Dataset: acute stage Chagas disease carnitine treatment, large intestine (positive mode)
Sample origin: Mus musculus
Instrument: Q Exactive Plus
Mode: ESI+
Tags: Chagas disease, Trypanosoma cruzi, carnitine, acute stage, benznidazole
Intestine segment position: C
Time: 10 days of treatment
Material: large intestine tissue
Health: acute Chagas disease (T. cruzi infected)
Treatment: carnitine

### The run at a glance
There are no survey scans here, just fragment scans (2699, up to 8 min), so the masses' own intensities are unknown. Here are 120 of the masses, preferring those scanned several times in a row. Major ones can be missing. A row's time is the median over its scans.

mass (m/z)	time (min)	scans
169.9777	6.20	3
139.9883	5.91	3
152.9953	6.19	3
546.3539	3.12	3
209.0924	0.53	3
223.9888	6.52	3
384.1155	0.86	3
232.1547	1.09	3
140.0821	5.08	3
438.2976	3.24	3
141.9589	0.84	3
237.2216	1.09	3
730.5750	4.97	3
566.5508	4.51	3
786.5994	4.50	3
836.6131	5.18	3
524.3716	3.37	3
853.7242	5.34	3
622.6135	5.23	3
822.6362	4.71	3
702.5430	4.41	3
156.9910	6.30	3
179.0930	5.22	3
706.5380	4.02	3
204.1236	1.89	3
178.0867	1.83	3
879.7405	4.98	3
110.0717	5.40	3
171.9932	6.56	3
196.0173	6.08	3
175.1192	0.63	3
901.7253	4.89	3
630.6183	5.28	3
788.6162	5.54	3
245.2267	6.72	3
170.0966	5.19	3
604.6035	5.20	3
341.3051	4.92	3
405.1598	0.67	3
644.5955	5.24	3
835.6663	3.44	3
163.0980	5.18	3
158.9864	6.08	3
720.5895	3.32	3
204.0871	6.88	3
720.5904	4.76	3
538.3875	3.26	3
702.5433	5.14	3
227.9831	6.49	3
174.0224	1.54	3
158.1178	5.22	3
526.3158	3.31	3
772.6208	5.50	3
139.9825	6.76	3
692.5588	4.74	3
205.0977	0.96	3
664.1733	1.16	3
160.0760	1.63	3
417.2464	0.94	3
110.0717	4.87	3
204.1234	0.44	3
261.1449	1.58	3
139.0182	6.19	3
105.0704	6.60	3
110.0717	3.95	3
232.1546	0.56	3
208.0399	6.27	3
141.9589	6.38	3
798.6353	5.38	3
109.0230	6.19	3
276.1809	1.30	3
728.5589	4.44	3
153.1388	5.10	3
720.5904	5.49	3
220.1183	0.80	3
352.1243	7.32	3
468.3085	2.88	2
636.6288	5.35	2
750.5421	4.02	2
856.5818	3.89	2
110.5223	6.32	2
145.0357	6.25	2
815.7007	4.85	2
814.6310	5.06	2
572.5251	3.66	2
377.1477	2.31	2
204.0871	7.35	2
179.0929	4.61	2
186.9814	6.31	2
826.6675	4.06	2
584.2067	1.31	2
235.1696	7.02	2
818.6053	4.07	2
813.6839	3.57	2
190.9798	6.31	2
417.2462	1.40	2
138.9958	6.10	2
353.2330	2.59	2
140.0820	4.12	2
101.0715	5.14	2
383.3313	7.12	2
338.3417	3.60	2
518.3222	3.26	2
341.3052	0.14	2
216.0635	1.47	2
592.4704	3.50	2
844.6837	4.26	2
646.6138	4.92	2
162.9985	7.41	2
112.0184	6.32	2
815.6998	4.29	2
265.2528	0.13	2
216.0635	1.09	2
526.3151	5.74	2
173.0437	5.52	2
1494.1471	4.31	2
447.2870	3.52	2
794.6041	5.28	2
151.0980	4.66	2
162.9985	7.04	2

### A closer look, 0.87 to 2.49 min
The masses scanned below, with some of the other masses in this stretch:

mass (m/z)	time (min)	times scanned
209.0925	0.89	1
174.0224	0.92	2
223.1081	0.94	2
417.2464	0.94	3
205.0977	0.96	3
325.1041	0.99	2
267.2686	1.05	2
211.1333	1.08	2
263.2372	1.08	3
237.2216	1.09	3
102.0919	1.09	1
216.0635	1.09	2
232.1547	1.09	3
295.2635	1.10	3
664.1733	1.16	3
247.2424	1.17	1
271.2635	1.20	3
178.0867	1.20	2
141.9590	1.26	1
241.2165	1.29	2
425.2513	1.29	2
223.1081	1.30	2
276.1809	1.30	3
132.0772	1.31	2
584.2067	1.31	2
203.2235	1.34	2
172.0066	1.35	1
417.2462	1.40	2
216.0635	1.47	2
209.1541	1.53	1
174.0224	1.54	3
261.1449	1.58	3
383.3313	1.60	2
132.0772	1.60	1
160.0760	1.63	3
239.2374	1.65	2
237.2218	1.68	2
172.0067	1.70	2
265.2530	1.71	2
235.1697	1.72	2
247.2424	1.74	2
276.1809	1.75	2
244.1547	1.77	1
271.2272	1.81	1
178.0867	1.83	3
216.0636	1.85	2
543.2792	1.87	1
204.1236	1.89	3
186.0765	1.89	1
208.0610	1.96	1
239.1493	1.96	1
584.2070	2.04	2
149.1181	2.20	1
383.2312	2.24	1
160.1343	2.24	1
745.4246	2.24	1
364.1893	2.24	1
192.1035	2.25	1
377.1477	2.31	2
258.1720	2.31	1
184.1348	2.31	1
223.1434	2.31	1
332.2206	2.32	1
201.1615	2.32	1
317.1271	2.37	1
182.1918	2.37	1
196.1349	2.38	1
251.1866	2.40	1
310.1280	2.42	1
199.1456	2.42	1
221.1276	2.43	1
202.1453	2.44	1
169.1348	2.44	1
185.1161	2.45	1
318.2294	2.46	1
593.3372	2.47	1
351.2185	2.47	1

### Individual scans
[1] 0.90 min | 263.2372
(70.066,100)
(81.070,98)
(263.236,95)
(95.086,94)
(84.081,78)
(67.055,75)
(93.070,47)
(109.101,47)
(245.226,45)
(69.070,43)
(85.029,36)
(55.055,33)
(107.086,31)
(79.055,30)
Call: Neutral losses: H2O to 245.226. Low-mass fragments fit 109.101 C8H13+, 107.086 C8H11+, 95.086 C7H11+, 93.070 C7H9+, 81.070 C6H9+, 79.055 C6H7+, 69.070 C5H9+, 67.055 C5H7+, 55.055 C4H7+.

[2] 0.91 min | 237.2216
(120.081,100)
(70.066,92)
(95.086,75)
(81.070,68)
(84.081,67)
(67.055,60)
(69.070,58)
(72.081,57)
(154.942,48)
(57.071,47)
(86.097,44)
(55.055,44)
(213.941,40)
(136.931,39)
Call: Low-mass fragments fit 95.086 C7H11+, 81.070 C6H9+, 69.070 C5H9+, 67.055 C5H7+, 57.071 C4H9+, 55.055 C4H7+.

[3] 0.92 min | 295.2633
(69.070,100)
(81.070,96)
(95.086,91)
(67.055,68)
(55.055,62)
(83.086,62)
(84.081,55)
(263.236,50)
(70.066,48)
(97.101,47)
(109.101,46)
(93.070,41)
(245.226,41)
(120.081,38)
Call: Low-mass fragments fit 109.101 C8H13+, 97.101 C7H13+, 95.086 C7H11+, 93.070 C7H9+, 84.081 C5H10N+, 83.086 C6H11+, 81.070 C6H9+, 70.066 C4H8N+, 69.070 C5H9+, 67.055 C5H7+, 55.055 C4H7+. Possible markers: 84.081 (lysine or pipecolate immonium), 70.066 (proline immonium).

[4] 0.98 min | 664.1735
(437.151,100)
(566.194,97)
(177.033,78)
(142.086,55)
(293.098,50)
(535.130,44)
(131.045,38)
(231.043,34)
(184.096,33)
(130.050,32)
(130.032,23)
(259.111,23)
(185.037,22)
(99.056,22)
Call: Neutral losses: C5H7NO3 to 535.130. Low-mass fragments fit 130.050 C5H8NO3+, 99.056 C4H7N2O+.

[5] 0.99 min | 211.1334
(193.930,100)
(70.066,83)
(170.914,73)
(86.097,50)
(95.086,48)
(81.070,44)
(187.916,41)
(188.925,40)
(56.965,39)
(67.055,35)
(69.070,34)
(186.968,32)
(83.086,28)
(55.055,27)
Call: Low-mass fragments fit 95.086 C7H11+, 86.097 C5H12N+, 83.086 C6H11+, 81.070 C6H9+, 69.070 C5H9+, 67.055 C5H7+, 55.055 C4H7+. Possible markers: 86.097 (leucine or isoleucine immonium).

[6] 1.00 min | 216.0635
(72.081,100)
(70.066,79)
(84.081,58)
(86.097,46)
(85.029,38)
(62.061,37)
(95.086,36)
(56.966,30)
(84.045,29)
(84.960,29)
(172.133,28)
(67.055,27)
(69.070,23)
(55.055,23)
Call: Tentatively glycerol-3-phosphoethanolamine, NCCOP(=O)(O)OCC(O)CO (C5H14NO6P, [M+H]+). The call may need more than this one scan. Estimated probability 0.57.
Candidates for C5H14NO6P [M+H]+, with the chance of each: 57% glycerol-3-phosphoethanolamine, NCCOP(=O)(O)OCC(O)CO | 43% something else
Peak formulas, by exact mass: 55.055: C4H7+ | 62.061: C2H8NO+ (loss of C3H7O5P) | 67.055: C5H7+ | 69.070: C5H9+ | 70.066: C4H8N+ | 72.081: C4H10N+ (loss of CH5O6P) | 84.045: C4H6NO+ | 84.081: C5H10N+ | 85.029: C4H5O2+ | 86.097: C5H12N+ (loss of H3O6P)

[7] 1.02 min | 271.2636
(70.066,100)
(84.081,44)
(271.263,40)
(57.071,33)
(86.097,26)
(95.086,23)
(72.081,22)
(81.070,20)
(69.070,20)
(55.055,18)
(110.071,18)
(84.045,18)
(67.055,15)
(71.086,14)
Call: Low-mass fragments fit 71.086 C5H11+, 70.066 C4H8N+, 69.070 C5H9+, 67.055 C5H7+, 57.071 C4H9+, 55.055 C4H7+. Possible markers: 70.066 (proline immonium).

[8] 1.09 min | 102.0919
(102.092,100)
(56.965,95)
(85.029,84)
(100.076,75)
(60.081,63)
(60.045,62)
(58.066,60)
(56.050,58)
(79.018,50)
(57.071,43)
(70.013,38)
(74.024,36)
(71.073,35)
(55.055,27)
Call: Ion formula probably C5H12NO+. Estimated probability 0.83.
Peak formulas, by exact mass: 55.055: C4H7+ (loss of CH5NO) | 56.050: C3H6N+ (loss of C2H6O) | 57.071: C4H9+ (loss of CH3NO) | 58.066: C3H8N+ (loss of C2H4O) | 60.045: C2H6NO+ (loss of C3H6) | 60.081: C3H10N+ (loss of C2H2O) | 102.092: precursor

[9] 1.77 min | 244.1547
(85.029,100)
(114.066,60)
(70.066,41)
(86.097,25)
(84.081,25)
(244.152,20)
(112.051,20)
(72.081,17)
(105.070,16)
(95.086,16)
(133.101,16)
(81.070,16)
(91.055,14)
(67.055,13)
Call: [M+H]+ of CAR 5:1, C12H21NO4 (rule-based lipid annotation). The chain is known only by its carbons and double bonds.
Peak formulas, by exact mass: 67.055: C5H7+ (loss of C7H15NO4) | 70.066: C4H8N+ (loss of C8H14O4) | 72.081: C4H10N+ (loss of C8H12O4) | 81.070: C6H9+ (loss of C6H13NO4) | 84.081: C5H10N+ (loss of C7H12O4) | 85.029: C4H5O2+ (loss of C8H17NO2) | 86.097: C5H12N+ (loss of C7H10O4) | 91.055: C7H7+ | 95.086: C7H11+ (loss of C5H11NO4) | 105.070: C8H9+ | 133.101: C10H13+ | 244.152: precursor

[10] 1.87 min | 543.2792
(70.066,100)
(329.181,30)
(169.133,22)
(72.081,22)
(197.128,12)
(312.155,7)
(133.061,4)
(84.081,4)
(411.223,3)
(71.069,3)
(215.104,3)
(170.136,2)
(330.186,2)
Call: Likely formula C23H38N6O9 ([M+H]+, ion C23H39N6O9+). Estimated probability 0.99.
Candidates for C23H38N6O9 [M+H]+, with the chance of each: 20% CC(C)C(N)C(=O)NC(CC(=O)O)C(=O)N1CCCC1C(=O)NC(C(=O)NC(CC(N)=O)C(=O)O)C(C)C (in silico) | 80% something else
Peak formulas, by exact mass: 70.066: C4H8N+ | 72.081: C4H10N+ | 197.128: C10H17N2O2+

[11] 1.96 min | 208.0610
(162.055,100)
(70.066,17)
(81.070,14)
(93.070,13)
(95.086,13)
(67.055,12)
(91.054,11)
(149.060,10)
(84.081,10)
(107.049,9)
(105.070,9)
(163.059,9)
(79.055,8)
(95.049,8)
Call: Likely formula C10H9NO4 ([M+H]+, ion C10H10NO4+). Estimated probability 0.91.
Candidates for C10H9NO4 [M+H]+, with the chance of each: 23% 2-(6-hydroxy-2-oxo-1,3-dihydroindol-3-yl)acetic acid, O=C(O)CC1C(=O)Nc2cc(O)ccc21 | 8% 2-(5-hydroxy-2-oxo-1,3-dihydroindol-3-yl)acetic acid, O=C(O)CC1C(=O)Nc2ccc(O)cc21 (in silico) | 69% something else
Peak formulas, by exact mass: 67.055: C5H7+ (loss of C5H3NO4) | 79.055: C6H7+ (loss of C4H3NO4) | 91.054: C7H7+ (loss of C3H3NO4) | 93.070: C7H9+ (loss of C3HNO4) | 95.049: C6H7O+ (loss of C4H3NO3) | 105.070: C8H9+ (loss of C2HNO4) | 107.049: C7H7O+ (loss of C3H3NO3) | 149.060: C9H9O2+ (loss of CHNO2) | 162.055: C9H8NO2+ (loss of CH2O2)

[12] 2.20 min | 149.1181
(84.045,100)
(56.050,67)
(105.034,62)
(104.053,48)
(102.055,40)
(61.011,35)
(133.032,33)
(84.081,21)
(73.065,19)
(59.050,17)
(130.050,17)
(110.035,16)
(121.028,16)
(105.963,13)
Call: Low-mass fragments fit 84.081 C5H10N+, 73.065 C4H9O+, 59.050 C3H7O+. Possible markers: 84.081 (lysine or pipecolate immonium).

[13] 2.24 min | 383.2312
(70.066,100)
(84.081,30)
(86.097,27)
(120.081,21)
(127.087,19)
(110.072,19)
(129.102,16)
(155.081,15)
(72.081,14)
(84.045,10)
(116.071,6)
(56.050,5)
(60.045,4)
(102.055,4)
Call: Likely formula C18H30N4O5 ([M+H]+, ion C18H31N4O5+). Estimated probability 0.96.
Peak formulas, by exact mass: 56.050: C3H6N+ | 60.045: C2H6NO+ | 70.066: C4H8N+ | 72.081: C4H10N+ | 84.045: C4H6NO+ | 84.081: C5H10N+ | 86.097: C5H12N+ | 102.055: C4H8NO2+ | 110.072: C5H8N3+ | 116.071: C5H10NO2+ | 120.081: C8H10N+ | 127.087: C6H11N2O+ | 129.102: C6H13N2O+ | 155.081: C7H11N2O2+

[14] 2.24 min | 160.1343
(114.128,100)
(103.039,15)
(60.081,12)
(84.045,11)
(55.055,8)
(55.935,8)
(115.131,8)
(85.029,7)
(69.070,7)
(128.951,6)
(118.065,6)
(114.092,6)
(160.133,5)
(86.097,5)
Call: The ion is C8H18NO2+. Estimated probability 0.92.
Peak formulas, by exact mass: 55.055: C4H7+ (loss of C4H11NO2) | 60.081: C3H10N+ (loss of C5H8O2) | 69.070: C5H9+ (loss of C3H9NO2) | 84.045: C4H6NO+ | 85.029: C4H5O2+ | 86.097: C5H12N+ (loss of C3H6O2) | 114.092: C6H12NO+ (loss of C2H6O) | 114.128: C7H16N+ (loss of CH2O2) | 160.133: precursor

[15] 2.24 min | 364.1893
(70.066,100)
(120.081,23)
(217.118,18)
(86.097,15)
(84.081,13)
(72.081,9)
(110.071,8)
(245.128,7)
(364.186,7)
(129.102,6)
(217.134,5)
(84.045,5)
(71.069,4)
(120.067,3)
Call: Ion formula probably C15H30N3O5S+. Estimated probability 0.70.
Peak formulas, by exact mass: 70.066: C4H8N+ | 72.081: C4H10N+ | 84.045: C4H6NO+ | 84.081: C5H10N+ | 86.097: C5H12N+ | 110.071: C5H8N3+ | 120.081: C8H10N+ | 129.102: C6H13N2O+ | 217.118: C9H17N2O4+ (loss of C6H13NOS) | 217.134: C13H17N2O+ | 245.128: C14H17N2O2+

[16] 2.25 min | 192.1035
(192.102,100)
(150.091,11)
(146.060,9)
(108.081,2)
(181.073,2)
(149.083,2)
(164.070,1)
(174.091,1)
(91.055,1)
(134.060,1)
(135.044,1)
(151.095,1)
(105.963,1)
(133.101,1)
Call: The ion is C11H14NO2+. Estimated probability 1.00.
Peak formulas, by exact mass: 91.055: C7H7+ (loss of C4H7NO2) | 108.081: C7H10N+ (loss of C4H4O2) | 133.101: C10H13+ (loss of CHNO2) | 134.060: C8H8NO+ (loss of C3H6O) | 135.044: C8H7O2+ (loss of C3H7N) | 146.060: C9H8NO+ (loss of C2H6O) | 149.083: C9H11NO+• | 150.091: C9H12NO+ (loss of C2H2O) | 164.070: C9H10NO2+ (loss of C2H4) | 174.091: C11H12NO+ (loss of H2O) | 192.102: precursor

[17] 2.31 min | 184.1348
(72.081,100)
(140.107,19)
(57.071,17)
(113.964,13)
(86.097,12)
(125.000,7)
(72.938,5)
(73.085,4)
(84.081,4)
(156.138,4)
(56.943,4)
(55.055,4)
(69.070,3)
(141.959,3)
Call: The ion is C10H18NO2+. Estimated probability 0.92.
Peak formulas, by exact mass: 57.071: C4H9+ (loss of C6H9NO2) | 72.081: C4H10N+ (loss of C6H8O2) | 86.097: C5H12N+ (loss of C5H6O2) | 140.107: C8H14NO+ (loss of C2H4O)

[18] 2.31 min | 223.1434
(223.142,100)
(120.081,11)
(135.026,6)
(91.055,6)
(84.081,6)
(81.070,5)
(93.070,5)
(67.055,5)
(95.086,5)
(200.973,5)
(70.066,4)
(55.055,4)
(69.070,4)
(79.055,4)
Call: Low-mass fragments fit 120.081 C8H10N+, 95.086 C7H11+, 93.070 C7H9+, 91.055 C7H7+, 84.081 C5H10N+, 81.070 C6H9+, 79.055 C6H7+, 70.066 C4H8N+, 69.070 C5H9+, 67.055 C5H7+, 55.055 C4H7+. Possible markers: 120.081 (phenylalanine immonium), 91.055 (benzyl or tropylium), 84.081 (lysine or pipecolate immonium).

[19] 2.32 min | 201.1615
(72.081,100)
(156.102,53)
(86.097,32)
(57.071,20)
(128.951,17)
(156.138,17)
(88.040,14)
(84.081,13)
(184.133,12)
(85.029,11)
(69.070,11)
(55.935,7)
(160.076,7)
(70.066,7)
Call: Low-mass fragments fit 88.040 C3H6NO2+, 86.097 C5H12N+, 85.029 C4H5O2+, 84.081 C5H10N+, 72.081 C4H10N+, 70.066 C4H8N+, 69.070 C5H9+, 57.071 C4H9+. Possible markers: 86.097 (leucine or isoleucine immonium).

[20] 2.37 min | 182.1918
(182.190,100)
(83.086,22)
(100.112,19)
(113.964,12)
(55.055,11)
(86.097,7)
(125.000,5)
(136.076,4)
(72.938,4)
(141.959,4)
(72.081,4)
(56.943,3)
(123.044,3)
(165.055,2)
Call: The ion is C12H24N+. Estimated probability 1.00. Class: Organonitrogen compounds.
Peak formulas, by exact mass: 55.055: C4H7+ (loss of C8H17N) | 72.081: C4H10N+ (loss of C8H14) | 83.086: C6H11+ (loss of C6H13N) | 86.097: C5H12N+ (loss of C7H12) | 100.112: C6H14N+ (loss of C6H10) | 182.190: precursor

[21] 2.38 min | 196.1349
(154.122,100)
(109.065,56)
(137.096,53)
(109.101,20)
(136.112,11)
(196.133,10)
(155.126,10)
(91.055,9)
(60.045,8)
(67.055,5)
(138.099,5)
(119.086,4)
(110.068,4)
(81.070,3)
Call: The ion is C11H18NO2+. Estimated probability 1.00.
Peak formulas, by exact mass: 60.045: C2H6NO+ (loss of C9H12O) | 67.055: C5H7+ (loss of C6H11NO2) | 91.055: C7H7+ (loss of C4H11NO2) | 109.065: C7H9O+ (loss of C4H9NO) | 109.101: C8H13+ (loss of C3H5NO2) | 136.112: C9H14N+ (loss of C2H4O2) | 137.096: C9H13O+ (loss of C2H5NO) | 154.122: C9H16NO+ (loss of C2H2O) | 196.133: precursor

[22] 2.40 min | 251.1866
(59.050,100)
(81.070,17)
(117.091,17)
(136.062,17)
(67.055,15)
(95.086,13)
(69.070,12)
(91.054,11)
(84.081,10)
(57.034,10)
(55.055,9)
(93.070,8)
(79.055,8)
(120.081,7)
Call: Tentative formulas, best first: C13H23N4O+, score 0.37. Low-mass fragments fit 120.081 C8H10N+, 84.081 C5H10N+, 59.050 C3H7O+.

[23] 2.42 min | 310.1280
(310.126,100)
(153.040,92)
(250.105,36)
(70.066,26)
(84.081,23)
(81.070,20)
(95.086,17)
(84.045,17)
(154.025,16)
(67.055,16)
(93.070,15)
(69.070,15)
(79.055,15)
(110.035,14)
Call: Low-mass fragments fit 95.086 C7H11+, 93.070 C7H9+, 84.081 C5H10N+, 84.045 C4H6NO+, 81.070 C6H9+, 79.055 C6H7+, 70.066 C4H8N+, 69.070 C5H9+, 67.055 C5H7+. Possible markers: 84.081 (lysine or pipecolate immonium), 84.045 (glutamate or glutamine fragment), 70.066 (proline immonium).

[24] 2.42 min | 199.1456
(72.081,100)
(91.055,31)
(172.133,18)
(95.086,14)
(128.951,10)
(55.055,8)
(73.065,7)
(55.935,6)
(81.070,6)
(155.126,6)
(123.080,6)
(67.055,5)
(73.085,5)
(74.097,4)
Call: Likely formula C10H18N2O2 ([M+H]+, ion C10H19N2O2+). Estimated probability 0.71.
Peak formulas, by exact mass: 55.055: C4H7+ (loss of C6H12N2O2) | 67.055: C5H7+ (loss of C5H12N2O2) | 72.081: C4H10N+ (loss of C6H9NO2) | 73.065: C4H9O+ (loss of C6H10N2O) | 74.097: C4H12N+ (loss of C6H7NO2) | 81.070: C6H9+ (loss of C4H10N2O2) | 91.055: C7H7+ | 95.086: C7H11+ (loss of C3H8N2O2) | 123.080: C8H11O+ (loss of C2H8N2O) | 172.133: C9H18NO2+ (loss of HCN)

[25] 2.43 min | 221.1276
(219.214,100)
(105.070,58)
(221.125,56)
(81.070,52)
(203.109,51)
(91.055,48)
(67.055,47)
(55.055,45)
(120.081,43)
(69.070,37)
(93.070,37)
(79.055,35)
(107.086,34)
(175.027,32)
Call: Appears at about the same time as scan 24, and together they fit one molecule, C10H18N2O2, as [M+H]+ there and [M+Na]+ here. The ion is then C10H18N2NaO2+.
Peak formulas, by exact mass: 55.055: C4H7+ (loss of C6H11N2NaO2) | 67.055: C5H7+ (loss of C5H11N2NaO2) | 69.070: C5H9+ (loss of C5H9N2NaO2) | 79.055: C6H7+ (loss of C4H11N2NaO2) | 81.070: C6H9+ (loss of C4H9N2NaO2) | 91.055: C7H7+ | 93.070: C7H9+ (loss of C3H9N2NaO2) | 105.070: C8H9+ | 107.086: C8H11+ (loss of C2H7N2NaO2) | 120.081: C8H10N+ | 221.125: precursor

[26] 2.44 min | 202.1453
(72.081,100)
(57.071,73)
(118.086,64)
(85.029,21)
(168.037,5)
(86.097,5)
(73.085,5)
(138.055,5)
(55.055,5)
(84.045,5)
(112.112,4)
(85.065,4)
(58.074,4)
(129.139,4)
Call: Likely formula C10H19NO3 ([M+H]+, ion C10H20NO3+). Estimated probability 0.95.
Candidates for C10H19NO3 [M+H]+, with the chance of each: 7% 3-methyl-2-(2-methylbutanoylamino)butanoic acid, CCC(C)C(=O)NC(C(=O)O)C(C)C (in silico) | 4% CC(C)CC(=O)NC(C(=O)O)C(C)C | 89% something else
Peak formulas, by exact mass: 55.055: C4H7+ (loss of C6H13NO3) | 57.071: C4H9+ (loss of C6H11NO3) | 72.081: C4H10N+ (loss of C6H10O3) | 84.045: C4H6NO+ (loss of C6H14O2) | 85.029: C4H5O2+ (loss of C6H15NO) | 85.065: C5H9O+ (loss of C5H11NO2) | 86.097: C5H12N+ (loss of C5H8O3) | 112.112: C7H14N+ (loss of C3H6O3) | 118.086: C5H12NO2+ (loss of C5H8O)

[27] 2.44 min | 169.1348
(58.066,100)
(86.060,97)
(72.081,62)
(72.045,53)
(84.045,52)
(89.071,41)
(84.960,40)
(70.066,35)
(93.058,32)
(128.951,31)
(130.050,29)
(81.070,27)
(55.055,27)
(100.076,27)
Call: Low-mass fragments fit 100.076 C5H10NO+, 89.071 C3H9N2O+, 86.060 C4H8NO+, 84.045 C4H6NO+, 81.070 C6H9+, 72.081 C4H10N+, 72.045 C3H6NO+, 70.066 C4H8N+, 58.066 C3H8N+, 55.055 C4H7+. Possible markers: 84.045 (glutamate or glutamine fragment), 70.066 (proline immonium).

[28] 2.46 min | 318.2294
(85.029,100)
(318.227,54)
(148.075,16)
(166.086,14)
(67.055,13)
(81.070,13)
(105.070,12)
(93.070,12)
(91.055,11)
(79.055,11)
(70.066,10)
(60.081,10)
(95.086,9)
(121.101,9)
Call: Level 3: CAR 9:0;O | C16H31NO5 | [M+H]+. Only the carbons, unsaturation and extra oxygens of the chain are known.
Peak formulas, by exact mass: 60.081: C3H10N+ | 67.055: C5H7+ | 70.066: C4H8N+ | 79.055: C6H7+ | 81.070: C6H9+ | 85.029: C4H5O2+ | 91.055: C7H7+ | 93.070: C7H9+ | 95.086: C7H11+ | 105.070: C8H9+ | 121.101: C9H13+ | 148.075: C9H10NO+ | 166.086: C9H12NO2+ | 318.227: precursor

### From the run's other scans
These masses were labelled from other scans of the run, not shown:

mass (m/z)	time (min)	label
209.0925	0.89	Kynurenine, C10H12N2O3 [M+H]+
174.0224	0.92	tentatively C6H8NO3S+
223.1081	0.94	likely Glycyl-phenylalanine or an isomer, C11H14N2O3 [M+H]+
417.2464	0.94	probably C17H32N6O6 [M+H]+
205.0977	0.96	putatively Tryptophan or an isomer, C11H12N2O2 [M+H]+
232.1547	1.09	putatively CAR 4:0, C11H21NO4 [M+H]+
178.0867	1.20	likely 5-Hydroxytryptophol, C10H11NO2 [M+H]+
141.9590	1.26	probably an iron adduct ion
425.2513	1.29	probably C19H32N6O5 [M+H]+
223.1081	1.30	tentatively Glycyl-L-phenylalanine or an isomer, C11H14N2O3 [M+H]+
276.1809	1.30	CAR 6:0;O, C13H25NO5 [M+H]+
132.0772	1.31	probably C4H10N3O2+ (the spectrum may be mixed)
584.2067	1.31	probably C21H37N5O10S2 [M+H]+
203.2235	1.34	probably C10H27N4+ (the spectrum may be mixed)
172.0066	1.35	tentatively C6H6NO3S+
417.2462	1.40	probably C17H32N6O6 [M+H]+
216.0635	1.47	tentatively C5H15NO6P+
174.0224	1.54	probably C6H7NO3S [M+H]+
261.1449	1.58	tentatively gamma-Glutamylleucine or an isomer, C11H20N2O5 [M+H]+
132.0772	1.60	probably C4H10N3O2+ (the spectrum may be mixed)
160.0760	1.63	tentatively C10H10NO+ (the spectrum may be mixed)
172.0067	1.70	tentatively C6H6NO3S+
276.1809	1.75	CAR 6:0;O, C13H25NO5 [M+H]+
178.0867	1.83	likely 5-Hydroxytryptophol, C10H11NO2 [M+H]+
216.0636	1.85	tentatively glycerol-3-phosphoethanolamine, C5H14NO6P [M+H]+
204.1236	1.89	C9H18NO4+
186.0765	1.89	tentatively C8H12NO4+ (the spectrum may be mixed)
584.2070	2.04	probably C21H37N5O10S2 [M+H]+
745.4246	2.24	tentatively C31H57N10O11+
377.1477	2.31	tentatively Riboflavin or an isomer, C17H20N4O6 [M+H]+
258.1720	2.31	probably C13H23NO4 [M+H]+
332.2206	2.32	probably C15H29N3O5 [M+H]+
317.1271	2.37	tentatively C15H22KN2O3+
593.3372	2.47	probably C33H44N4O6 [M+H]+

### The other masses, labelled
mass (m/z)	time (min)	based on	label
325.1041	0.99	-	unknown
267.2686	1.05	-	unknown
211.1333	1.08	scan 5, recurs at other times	unknown (perhaps background, or a peak's tail)
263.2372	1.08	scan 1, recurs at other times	unknown (perhaps background, or a peak's tail)
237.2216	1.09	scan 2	unknown
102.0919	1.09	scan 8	tentatively C5H12NO+
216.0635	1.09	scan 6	tentatively glycerol-3-phosphoethanolamine, C5H14NO6P [M+H]+
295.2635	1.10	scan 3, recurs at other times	unknown (perhaps background, or a peak's tail)
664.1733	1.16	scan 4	unknown
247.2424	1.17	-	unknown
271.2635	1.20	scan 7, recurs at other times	unknown (perhaps background, or a peak's tail)
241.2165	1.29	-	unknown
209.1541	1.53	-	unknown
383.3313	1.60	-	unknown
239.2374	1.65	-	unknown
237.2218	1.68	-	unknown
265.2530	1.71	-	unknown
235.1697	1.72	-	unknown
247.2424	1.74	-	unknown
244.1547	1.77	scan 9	CAR 5:1, C12H21NO4 [M+H]+
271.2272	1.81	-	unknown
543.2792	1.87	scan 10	probably C23H38N6O9 [M+H]+
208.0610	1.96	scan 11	probably C10H9NO4 [M+H]+
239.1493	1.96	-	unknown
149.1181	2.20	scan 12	unknown
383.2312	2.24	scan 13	probably C18H30N4O5 [M+H]+
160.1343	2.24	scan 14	C8H18NO2+
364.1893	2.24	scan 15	tentatively C15H30N3O5S+
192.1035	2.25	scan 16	C11H14NO2+
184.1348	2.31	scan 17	C10H18NO2+
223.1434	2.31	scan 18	unknown
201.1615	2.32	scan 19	unknown
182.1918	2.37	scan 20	C12H24N+
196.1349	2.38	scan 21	C11H18NO2+
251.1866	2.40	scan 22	unknown
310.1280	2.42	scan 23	unknown
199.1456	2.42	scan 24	probably C10H18N2O2 [M+H]+
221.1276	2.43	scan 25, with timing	probably [M+Na]+ of the molecule that gives 199.1456 (C10H18N2O2)
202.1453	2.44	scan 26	probably C10H19NO3 [M+H]+
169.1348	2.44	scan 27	unknown
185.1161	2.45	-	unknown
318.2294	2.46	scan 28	CAR 9:0;O, C16H31NO5 [M+H]+
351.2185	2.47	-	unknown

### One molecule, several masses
- At 2.42 min, 2 masses probably come from one molecule, C10H18N2O2: 199.1456 [M+H]+ and 221.1276 [M+Na]+.